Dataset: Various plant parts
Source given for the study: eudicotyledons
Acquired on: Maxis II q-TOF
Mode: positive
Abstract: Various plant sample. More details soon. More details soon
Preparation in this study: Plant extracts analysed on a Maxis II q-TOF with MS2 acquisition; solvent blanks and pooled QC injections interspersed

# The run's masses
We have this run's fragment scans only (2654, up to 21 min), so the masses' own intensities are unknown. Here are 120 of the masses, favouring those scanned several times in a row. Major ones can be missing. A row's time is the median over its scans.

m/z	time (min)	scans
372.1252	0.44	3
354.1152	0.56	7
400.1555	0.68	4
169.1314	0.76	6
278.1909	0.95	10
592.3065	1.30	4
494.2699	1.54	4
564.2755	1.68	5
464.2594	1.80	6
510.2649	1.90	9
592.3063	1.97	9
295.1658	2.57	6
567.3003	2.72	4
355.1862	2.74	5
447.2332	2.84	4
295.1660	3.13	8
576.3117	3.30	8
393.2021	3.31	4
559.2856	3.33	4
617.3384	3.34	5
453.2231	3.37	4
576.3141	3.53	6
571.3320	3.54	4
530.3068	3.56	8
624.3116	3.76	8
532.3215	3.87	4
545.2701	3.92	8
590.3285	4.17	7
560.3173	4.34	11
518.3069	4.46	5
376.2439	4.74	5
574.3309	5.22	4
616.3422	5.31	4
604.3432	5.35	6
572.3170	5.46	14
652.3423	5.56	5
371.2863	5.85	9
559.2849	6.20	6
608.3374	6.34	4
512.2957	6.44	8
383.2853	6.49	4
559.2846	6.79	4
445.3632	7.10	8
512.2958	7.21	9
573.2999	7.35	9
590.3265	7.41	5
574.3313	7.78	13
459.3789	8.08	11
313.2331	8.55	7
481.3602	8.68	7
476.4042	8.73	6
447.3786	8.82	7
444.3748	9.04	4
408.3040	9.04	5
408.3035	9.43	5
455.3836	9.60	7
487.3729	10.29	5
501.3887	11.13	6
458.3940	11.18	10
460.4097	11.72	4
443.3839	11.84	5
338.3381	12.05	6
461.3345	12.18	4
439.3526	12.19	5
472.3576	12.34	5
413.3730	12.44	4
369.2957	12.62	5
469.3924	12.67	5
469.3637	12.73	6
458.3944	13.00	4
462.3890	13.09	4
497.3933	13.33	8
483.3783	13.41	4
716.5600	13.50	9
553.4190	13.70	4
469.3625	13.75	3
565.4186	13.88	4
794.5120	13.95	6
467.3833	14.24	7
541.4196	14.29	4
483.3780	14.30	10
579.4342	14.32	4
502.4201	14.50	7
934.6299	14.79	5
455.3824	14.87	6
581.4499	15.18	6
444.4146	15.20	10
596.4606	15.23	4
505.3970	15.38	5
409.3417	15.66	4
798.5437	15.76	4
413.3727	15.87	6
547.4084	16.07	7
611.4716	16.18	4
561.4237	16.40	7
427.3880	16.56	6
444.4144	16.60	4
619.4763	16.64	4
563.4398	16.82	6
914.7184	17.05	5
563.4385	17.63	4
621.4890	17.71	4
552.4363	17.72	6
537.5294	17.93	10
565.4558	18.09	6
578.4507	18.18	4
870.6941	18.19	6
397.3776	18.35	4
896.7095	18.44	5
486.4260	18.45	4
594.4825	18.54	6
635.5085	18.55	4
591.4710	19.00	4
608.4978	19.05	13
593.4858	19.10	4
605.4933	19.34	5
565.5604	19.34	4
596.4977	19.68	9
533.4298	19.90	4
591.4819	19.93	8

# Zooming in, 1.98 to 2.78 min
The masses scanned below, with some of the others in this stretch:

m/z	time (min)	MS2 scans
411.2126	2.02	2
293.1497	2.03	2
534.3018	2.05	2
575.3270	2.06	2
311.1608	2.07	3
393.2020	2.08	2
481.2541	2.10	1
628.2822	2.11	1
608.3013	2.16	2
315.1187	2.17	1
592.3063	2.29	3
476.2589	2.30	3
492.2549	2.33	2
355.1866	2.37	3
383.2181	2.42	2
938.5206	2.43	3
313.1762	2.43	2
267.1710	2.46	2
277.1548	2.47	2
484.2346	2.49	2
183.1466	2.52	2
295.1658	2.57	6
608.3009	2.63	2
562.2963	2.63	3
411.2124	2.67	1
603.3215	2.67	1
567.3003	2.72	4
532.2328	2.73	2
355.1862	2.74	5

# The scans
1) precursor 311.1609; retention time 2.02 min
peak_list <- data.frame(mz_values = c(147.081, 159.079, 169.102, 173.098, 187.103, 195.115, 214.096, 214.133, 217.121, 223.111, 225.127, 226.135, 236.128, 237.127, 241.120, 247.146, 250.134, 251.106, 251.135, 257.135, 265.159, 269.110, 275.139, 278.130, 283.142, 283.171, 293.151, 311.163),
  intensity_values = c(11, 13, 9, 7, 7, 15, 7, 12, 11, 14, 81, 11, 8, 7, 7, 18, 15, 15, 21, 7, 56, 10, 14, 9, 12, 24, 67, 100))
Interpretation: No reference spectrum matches. Tentative formulas, best first: C20H23O3+ 0.79; C18H24NaO3+ 0.12. Assuming C20H23O3+: fragment formulas: 293.151 C20H21O2+, 283.171 C19H23O2+, 265.159 C19H21O+, 251.106 C17H15O2+, 247.146 C19H19+, 241.120 C16H17O2+, 237.127 C17H17O+, 225.127 C16H17O+, 223.111 C16H15O+, 217.121 C14H17O2+, 195.115 C15H15+, 169.102 C13H13+, 159.079 C11H11O+, 147.081 C10H11O+. Precursor loses H2O to 293.151, 2 H2O to 275.139, CH2O2 + H2O to 247.146.

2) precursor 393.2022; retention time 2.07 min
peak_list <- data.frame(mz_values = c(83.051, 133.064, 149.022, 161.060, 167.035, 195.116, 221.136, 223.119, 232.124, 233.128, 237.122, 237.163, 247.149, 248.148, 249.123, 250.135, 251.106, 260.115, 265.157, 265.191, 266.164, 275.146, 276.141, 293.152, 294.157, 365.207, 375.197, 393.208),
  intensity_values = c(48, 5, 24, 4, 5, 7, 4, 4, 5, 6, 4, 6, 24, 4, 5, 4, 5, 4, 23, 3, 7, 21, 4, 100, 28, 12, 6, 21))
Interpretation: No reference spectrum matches. Tentative formulas, best first: C20H29N2O6+ 0.17. Precursor loses CO to 365.207. By mass alone: 83.051 C5H7O+.

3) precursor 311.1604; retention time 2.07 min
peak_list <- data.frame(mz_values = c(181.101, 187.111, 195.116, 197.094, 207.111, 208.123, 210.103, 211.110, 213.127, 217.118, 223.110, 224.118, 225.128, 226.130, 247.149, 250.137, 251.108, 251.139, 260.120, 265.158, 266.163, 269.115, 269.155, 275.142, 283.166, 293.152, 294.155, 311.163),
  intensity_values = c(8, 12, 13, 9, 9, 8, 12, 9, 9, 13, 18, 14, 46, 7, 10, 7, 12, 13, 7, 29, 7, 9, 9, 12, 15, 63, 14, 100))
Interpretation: Tentative composition C20H23O3+. May be an in-source fragment. (p = 0.68).
Assigned peaks:
- m/z 181.101 C14H13+
- m/z 187.111 C13H15O+
- m/z 195.116 C15H15+
- m/z 197.094 C14H13O+
- m/z 211.110 C15H15O+
- m/z 213.127 C15H17O+
- m/z 223.110 C16H15O+
- m/z 225.128 C16H17O+
- m/z 247.149 C19H19+
- m/z 251.108 C17H15O2+
- m/z 265.158 C19H21O+
- m/z 269.115 C17H17O3+
- m/z 269.155 C18H21O2+
- m/z 275.142 C20H19O+
- m/z 283.166 C19H23O2+
- m/z 293.152 C20H21O2+
- m/z 311.163 C20H23O3+ (precursor)

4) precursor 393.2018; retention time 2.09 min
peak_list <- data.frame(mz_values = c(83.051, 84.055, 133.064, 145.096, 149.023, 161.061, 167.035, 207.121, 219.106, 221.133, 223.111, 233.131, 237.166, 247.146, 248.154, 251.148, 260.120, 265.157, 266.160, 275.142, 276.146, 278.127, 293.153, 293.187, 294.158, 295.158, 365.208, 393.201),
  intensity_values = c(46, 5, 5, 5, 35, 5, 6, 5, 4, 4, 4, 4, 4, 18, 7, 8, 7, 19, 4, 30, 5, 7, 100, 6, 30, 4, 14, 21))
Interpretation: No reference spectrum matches. Formula: undetermined. Precursor loses CO to 365.208, C6H10O4 to 247.146. By mass alone: 83.051 C5H7O+.

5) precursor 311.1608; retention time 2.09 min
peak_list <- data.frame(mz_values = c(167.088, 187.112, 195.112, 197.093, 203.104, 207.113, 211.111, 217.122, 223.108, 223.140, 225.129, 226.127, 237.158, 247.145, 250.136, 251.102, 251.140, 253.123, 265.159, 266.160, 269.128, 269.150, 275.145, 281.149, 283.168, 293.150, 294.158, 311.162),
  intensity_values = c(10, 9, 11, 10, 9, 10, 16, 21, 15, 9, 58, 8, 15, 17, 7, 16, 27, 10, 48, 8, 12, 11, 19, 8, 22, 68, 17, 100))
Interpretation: Tentative composition C20H23O3+. May be an in-source fragment. (p = 0.75).
Assigned peaks:
- m/z 187.112 C13H15O+
- m/z 211.111 C15H15O+
- m/z 217.122 C14H17O2+
- m/z 225.129 C16H17O+
- m/z 251.140 C18H19O+
- m/z 253.123 C17H17O2+
- m/z 265.159 C19H21O+
- m/z 275.145 C20H19O+
- m/z 283.168 C19H23O2+
- m/z 293.150 C20H21O2+
- m/z 311.162 C20H23O3+ (precursor)

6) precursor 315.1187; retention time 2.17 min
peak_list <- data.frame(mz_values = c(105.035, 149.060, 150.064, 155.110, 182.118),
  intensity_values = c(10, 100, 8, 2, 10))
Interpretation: C18H19O5+; most likely C18H18O5 as [M+H]+. No structure assigned. This scan alone may not settle the call. (p = 0.71).
Assigned peaks:
- m/z 149.060 C9H9O2+

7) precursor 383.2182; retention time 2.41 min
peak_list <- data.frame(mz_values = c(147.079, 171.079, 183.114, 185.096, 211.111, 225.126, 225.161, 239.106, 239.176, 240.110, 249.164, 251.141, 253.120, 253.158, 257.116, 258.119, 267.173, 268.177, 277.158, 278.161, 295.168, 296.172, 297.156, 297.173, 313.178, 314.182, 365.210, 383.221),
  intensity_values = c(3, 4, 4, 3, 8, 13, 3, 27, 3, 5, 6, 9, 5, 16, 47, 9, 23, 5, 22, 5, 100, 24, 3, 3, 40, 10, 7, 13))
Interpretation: Tentative composition C24H31O4+. (p = 0.89).
Assigned peaks:
- m/z 211.111 C15H15O+
- m/z 225.126 C16H17O+
- m/z 239.106 C16H15O2+
- m/z 249.164 C19H21+
- m/z 251.141 C18H19O+
- m/z 253.120 C17H17O2+
- m/z 253.158 C18H21O+
- m/z 257.116 C16H17O3+
- m/z 267.173 C19H23O+
- m/z 277.158 C20H21O+
- m/z 295.168 C20H23O2+
- m/z 313.178 C20H25O3+
- m/z 365.210 C24H29O3+
- m/z 383.221 C24H31O4+ (precursor)

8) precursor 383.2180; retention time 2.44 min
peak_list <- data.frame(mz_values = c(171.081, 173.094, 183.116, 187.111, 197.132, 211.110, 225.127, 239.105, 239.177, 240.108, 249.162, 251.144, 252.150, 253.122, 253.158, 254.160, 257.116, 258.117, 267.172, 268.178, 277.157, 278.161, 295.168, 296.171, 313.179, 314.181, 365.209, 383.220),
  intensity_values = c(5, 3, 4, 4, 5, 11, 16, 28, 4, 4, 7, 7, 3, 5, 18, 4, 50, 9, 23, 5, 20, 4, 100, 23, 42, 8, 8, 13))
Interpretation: Tentative composition C24H31O4+. This scan alone may not settle the call. (p = 0.85).
Assigned peaks:
- m/z 171.081 C12H11O+
- m/z 183.116 C14H15+
- m/z 197.132 C15H17+
- m/z 211.110 C15H15O+
- m/z 225.127 C16H17O+
- m/z 239.105 C16H15O2+
- m/z 239.177 C18H23+
- m/z 249.162 C19H21+
- m/z 251.144 C18H19O+
- m/z 253.122 C17H17O2+
- m/z 253.158 C18H21O+
- m/z 257.116 C16H17O3+
- m/z 267.172 C19H23O+
- m/z 277.157 C20H21O+
- m/z 295.168 C20H23O2+
- m/z 313.179 C20H25O3+
- m/z 365.209 C24H29O3+
- m/z 383.220 C24H31O4+ (precursor)

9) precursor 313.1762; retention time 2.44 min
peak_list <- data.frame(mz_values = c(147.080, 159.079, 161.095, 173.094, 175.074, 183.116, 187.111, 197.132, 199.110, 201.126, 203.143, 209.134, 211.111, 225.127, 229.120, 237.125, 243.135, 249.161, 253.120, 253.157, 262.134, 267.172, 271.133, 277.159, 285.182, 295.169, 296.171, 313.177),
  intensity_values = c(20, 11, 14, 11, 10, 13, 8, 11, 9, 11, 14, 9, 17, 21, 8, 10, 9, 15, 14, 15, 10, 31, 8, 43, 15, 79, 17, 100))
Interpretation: Tentative composition C20H25O3+. Another ion of the same compound would help confirm this. (p = 0.64).
Assigned peaks:
- m/z 147.080 C10H11O+
- m/z 159.079 C11H11O+
- m/z 161.095 C11H13O+
- m/z 173.094 C12H13O+
- m/z 175.074 C11H11O2+
- m/z 183.116 C14H15+
- m/z 187.111 C13H15O+
- m/z 197.132 C15H17+
- m/z 199.110 C14H15O+
- m/z 201.126 C14H17O+
- m/z 203.143 C14H19O+
- m/z 209.134 C16H17+
- m/z 211.111 C15H15O+
- m/z 225.127 C16H17O+
- m/z 229.120 C15H17O2+
- m/z 237.125 C17H17O+
- m/z 243.135 C16H19O2+
- m/z 249.161 C19H21+
- m/z 253.120 C17H17O2+
- m/z 253.157 C18H21O+
- m/z 267.172 C19H23O+
- m/z 271.133 C17H19O3+
- m/z 277.159 C20H21O+
- m/z 285.182 C19H25O2+
- m/z 295.169 C20H23O2+
- m/z 313.177 C20H25O3+ (precursor)

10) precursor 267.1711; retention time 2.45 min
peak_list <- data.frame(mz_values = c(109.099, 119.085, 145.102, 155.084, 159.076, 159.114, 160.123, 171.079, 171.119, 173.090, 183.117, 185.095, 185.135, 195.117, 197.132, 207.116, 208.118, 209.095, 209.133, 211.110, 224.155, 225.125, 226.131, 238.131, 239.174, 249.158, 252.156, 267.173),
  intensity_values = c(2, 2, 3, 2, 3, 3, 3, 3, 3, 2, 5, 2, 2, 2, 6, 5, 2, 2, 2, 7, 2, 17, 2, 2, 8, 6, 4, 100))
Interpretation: Tentative composition C19H23O+. May be an in-source fragment. (p = 0.81).
Assigned peaks:
- m/z 109.099 C8H13+
- m/z 119.085 C9H11+
- m/z 145.102 C11H13+
- m/z 155.084 C12H11+
- m/z 171.079 C12H11O+
- m/z 183.117 C14H15+
- m/z 185.095 C13H13O+
- m/z 195.117 C15H15+
- m/z 197.132 C15H17+
- m/z 207.116 C16H15+
- m/z 209.095 C15H13O+
- m/z 209.133 C16H17+
- m/z 211.110 C15H15O+
- m/z 225.125 C16H17O+
- m/z 267.173 C19H23O+ (precursor)

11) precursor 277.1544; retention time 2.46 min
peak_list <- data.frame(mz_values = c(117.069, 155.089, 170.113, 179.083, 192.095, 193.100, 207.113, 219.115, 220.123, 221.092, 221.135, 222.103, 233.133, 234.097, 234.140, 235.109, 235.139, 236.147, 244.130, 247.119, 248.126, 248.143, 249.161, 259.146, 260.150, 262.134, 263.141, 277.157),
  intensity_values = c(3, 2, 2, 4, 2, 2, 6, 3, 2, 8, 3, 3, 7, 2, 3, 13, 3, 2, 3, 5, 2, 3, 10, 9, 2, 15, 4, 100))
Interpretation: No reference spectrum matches. Tentative formulas, best first: C13H26O4P+ 0.11. Precursor loses CO to 249.161, C4H8 to 221.092.

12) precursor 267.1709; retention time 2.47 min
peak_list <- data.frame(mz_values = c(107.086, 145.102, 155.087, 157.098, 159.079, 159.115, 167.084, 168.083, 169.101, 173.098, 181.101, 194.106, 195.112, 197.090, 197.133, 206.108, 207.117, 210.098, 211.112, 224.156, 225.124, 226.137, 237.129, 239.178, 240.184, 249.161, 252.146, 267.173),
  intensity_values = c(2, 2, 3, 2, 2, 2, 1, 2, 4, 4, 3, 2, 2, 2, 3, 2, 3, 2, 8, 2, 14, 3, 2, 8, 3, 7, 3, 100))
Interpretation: Tentative composition C19H23O+. May be an in-source fragment. (p = 0.80).
Assigned peaks:
- m/z 107.086 C8H11+
- m/z 145.102 C11H13+
- m/z 155.087 C12H11+
- m/z 159.079 C11H11O+
- m/z 159.115 C12H15+
- m/z 167.084 C13H11+
- m/z 169.101 C13H13+
- m/z 181.101 C14H13+
- m/z 197.133 C15H17+
- m/z 207.117 C16H15+
- m/z 211.112 C15H15O+
- m/z 237.129 C17H17O+
- m/z 239.178 C18H23+
- m/z 249.161 C19H21+
- m/z 267.173 C19H23O+ (precursor)

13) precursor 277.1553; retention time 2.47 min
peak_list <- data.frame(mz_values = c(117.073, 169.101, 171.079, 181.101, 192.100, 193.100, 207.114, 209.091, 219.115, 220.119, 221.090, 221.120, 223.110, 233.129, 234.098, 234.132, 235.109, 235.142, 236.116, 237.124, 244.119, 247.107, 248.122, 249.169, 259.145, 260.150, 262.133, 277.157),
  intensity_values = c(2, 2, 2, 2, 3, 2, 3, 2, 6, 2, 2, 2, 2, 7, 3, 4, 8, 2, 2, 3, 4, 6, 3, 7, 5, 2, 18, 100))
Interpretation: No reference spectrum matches. Formula: undetermined. Precursor loses H2O to 259.145, C2H2O to 235.142, C3H6 to 235.109, C5H8 to 209.091.

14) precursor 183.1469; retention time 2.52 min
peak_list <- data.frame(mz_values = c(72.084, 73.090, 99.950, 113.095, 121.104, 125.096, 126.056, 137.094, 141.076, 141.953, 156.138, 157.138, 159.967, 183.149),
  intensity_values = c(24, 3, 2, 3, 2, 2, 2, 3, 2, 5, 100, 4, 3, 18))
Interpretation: C10H19N2O+; most likely C10H18N2O as [M+H]+. No structure assigned. This scan alone may not settle the call. (p = 0.92).
Possible structures (probability):
- N-(1-cyano-2-methylpropyl)-3-methylbutanamide, CC(C)CC(=O)NC(C#N)C(C)C as [M+H]+, p=7%
- Valrocemide, CCCC(CCC)C(=O)NCC(N)=O as [M+H-H2O]+, p=4%
- N-(1-cyano-2-methylpropyl)-2,2-dimethylpropanamide, CC(C)C(C#N)NC(=O)C(C)(C)C as [M+H]+, p=3%
- other, p=86%
Assigned peaks:
- m/z 156.138 C9H18NO+
- m/z 183.149 C10H19N2O+ (precursor)

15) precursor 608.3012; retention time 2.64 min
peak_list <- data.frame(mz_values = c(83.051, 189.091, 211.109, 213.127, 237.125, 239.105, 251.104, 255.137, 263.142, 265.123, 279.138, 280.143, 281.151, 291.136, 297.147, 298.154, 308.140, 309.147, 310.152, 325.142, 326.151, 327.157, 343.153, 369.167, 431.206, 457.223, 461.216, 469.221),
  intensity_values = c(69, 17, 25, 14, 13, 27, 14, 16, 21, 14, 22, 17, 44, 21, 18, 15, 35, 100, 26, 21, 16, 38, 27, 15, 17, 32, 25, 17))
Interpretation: Tentative composition C31H46NO11+. Another ion of the same compound would help confirm this. (p = 0.54).
Assigned peaks:
- m/z 189.091 C12H13O2+
- m/z 211.109 C15H15O+
- m/z 213.127 C15H17O+
- m/z 237.125 C17H17O+
- m/z 239.105 C16H15O2+
- m/z 251.104 C17H15O2+
- m/z 255.137 C17H19O2+
- m/z 263.142 C19H19O+
- m/z 265.123 C18H17O2+
- m/z 279.138 C19H19O2+
- m/z 281.151 C19H21O2+
- m/z 291.136 C20H19O2+
- m/z 297.147 C19H21O3+
- m/z 309.147 C20H21O3+
- m/z 325.142 C20H21O4+
- m/z 327.157 C20H23O4+
- m/z 343.153 C20H23O5+
- m/z 369.167 C22H25O5+
- m/z 431.206 C24H31O7+
- m/z 457.223 C26H33O7+
- m/z 461.216 C25H33O8+

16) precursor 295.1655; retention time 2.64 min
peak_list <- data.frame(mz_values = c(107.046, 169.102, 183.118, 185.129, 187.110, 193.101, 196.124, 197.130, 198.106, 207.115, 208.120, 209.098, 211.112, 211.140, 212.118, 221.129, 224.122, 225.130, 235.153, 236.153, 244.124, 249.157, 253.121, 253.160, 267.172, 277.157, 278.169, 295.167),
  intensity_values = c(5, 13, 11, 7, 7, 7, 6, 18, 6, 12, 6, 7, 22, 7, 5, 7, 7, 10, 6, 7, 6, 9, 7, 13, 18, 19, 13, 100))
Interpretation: The ion is C20H23O2+. This scan alone may not settle the call. (p = 0.93).
Assigned peaks:
- m/z 169.102 C13H13+
- m/z 183.118 C14H15+
- m/z 187.110 C13H15O+
- m/z 193.101 C15H13+
- m/z 197.130 C15H17+
- m/z 207.115 C16H15+
- m/z 211.112 C15H15O+
- m/z 253.121 C17H17O2+
- m/z 253.160 C18H21O+
- m/z 267.172 C19H23O+
- m/z 277.157 C20H21O+
- m/z 295.167 C20H23O2+ (precursor)

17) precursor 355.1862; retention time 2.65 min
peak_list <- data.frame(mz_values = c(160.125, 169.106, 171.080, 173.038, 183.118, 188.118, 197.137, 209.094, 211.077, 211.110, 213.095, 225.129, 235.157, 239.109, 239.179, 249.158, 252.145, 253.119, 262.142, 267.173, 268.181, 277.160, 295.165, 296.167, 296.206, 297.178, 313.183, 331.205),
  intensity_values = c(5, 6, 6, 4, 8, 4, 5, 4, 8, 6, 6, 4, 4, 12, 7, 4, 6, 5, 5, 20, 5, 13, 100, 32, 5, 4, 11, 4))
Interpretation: The ion is C22H27O4+. This scan alone may not settle the call. (p = 0.97).
Assigned peaks:
- m/z 171.080 C12H11O+
- m/z 183.118 C14H15+
- m/z 211.077 C14H11O2+
- m/z 211.110 C15H15O+
- m/z 225.129 C16H17O+
- m/z 239.109 C16H15O2+
- m/z 239.179 C18H23+
- m/z 267.173 C19H23O+
- m/z 277.160 C20H21O+
- m/z 295.165 C20H23O2+

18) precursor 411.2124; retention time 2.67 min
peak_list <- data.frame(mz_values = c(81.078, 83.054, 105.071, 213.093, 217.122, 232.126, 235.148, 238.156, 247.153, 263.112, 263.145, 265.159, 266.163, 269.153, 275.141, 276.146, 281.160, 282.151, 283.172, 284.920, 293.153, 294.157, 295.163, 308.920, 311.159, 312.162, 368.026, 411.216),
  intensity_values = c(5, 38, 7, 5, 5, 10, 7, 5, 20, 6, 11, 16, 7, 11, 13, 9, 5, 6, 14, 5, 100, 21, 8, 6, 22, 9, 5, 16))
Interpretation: The ion is C25H31O5+. (p = 0.93). Class: Prenol lipids. This scan alone may not settle the call.
Assigned peaks:
- m/z 105.071 C8H9+
- m/z 213.093 C14H13O2+
- m/z 217.122 C14H17O2+
- m/z 235.148 C18H19+
- m/z 247.153 C12H23O5+
- m/z 263.145 C19H19O+
- m/z 265.159 C19H21O+
- m/z 269.153 C18H21O2+
- m/z 275.141 C20H19O+
- m/z 293.153 C20H21O2+
- m/z 411.216 C25H31O5+ (precursor)

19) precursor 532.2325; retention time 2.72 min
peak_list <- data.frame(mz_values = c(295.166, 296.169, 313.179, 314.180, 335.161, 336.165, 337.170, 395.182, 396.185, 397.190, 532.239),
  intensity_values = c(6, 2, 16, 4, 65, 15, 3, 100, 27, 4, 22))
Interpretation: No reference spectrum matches. Tentative formulas, best first: C24H39NO10P+ 0.16.

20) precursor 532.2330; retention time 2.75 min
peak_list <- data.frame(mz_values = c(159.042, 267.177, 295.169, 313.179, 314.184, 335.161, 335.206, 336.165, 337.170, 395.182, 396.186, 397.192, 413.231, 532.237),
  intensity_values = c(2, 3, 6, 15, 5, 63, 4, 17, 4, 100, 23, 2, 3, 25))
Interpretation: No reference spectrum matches. Tentative formulas, best first: C24H39NO10P+ 0.12.

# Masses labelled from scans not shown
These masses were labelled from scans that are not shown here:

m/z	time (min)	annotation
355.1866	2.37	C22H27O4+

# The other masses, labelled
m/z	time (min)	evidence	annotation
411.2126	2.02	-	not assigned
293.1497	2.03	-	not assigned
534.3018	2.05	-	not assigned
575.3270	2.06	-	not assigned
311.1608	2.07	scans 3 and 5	tentatively C20H23O3+
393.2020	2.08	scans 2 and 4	not assigned
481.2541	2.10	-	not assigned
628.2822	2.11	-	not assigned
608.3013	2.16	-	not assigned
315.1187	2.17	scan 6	probably C18H18O5 [M+H]+
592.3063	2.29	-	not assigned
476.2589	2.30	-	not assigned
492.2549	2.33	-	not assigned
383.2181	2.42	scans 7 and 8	tentatively C24H31O4+
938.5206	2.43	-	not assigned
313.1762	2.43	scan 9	tentatively C20H25O3+
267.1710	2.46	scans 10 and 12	tentatively C19H23O+
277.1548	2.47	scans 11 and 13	not assigned
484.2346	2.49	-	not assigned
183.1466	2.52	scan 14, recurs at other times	probably C10H18N2O [M+H]+ (perhaps background, or a peak's tail)
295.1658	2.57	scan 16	probably C20H23O2+
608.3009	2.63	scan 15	tentatively C31H46NO11+
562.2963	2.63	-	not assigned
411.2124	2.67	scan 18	probably C25H31O5+
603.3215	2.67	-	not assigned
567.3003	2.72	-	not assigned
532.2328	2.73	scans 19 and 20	not assigned
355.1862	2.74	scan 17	probably C22H27O4+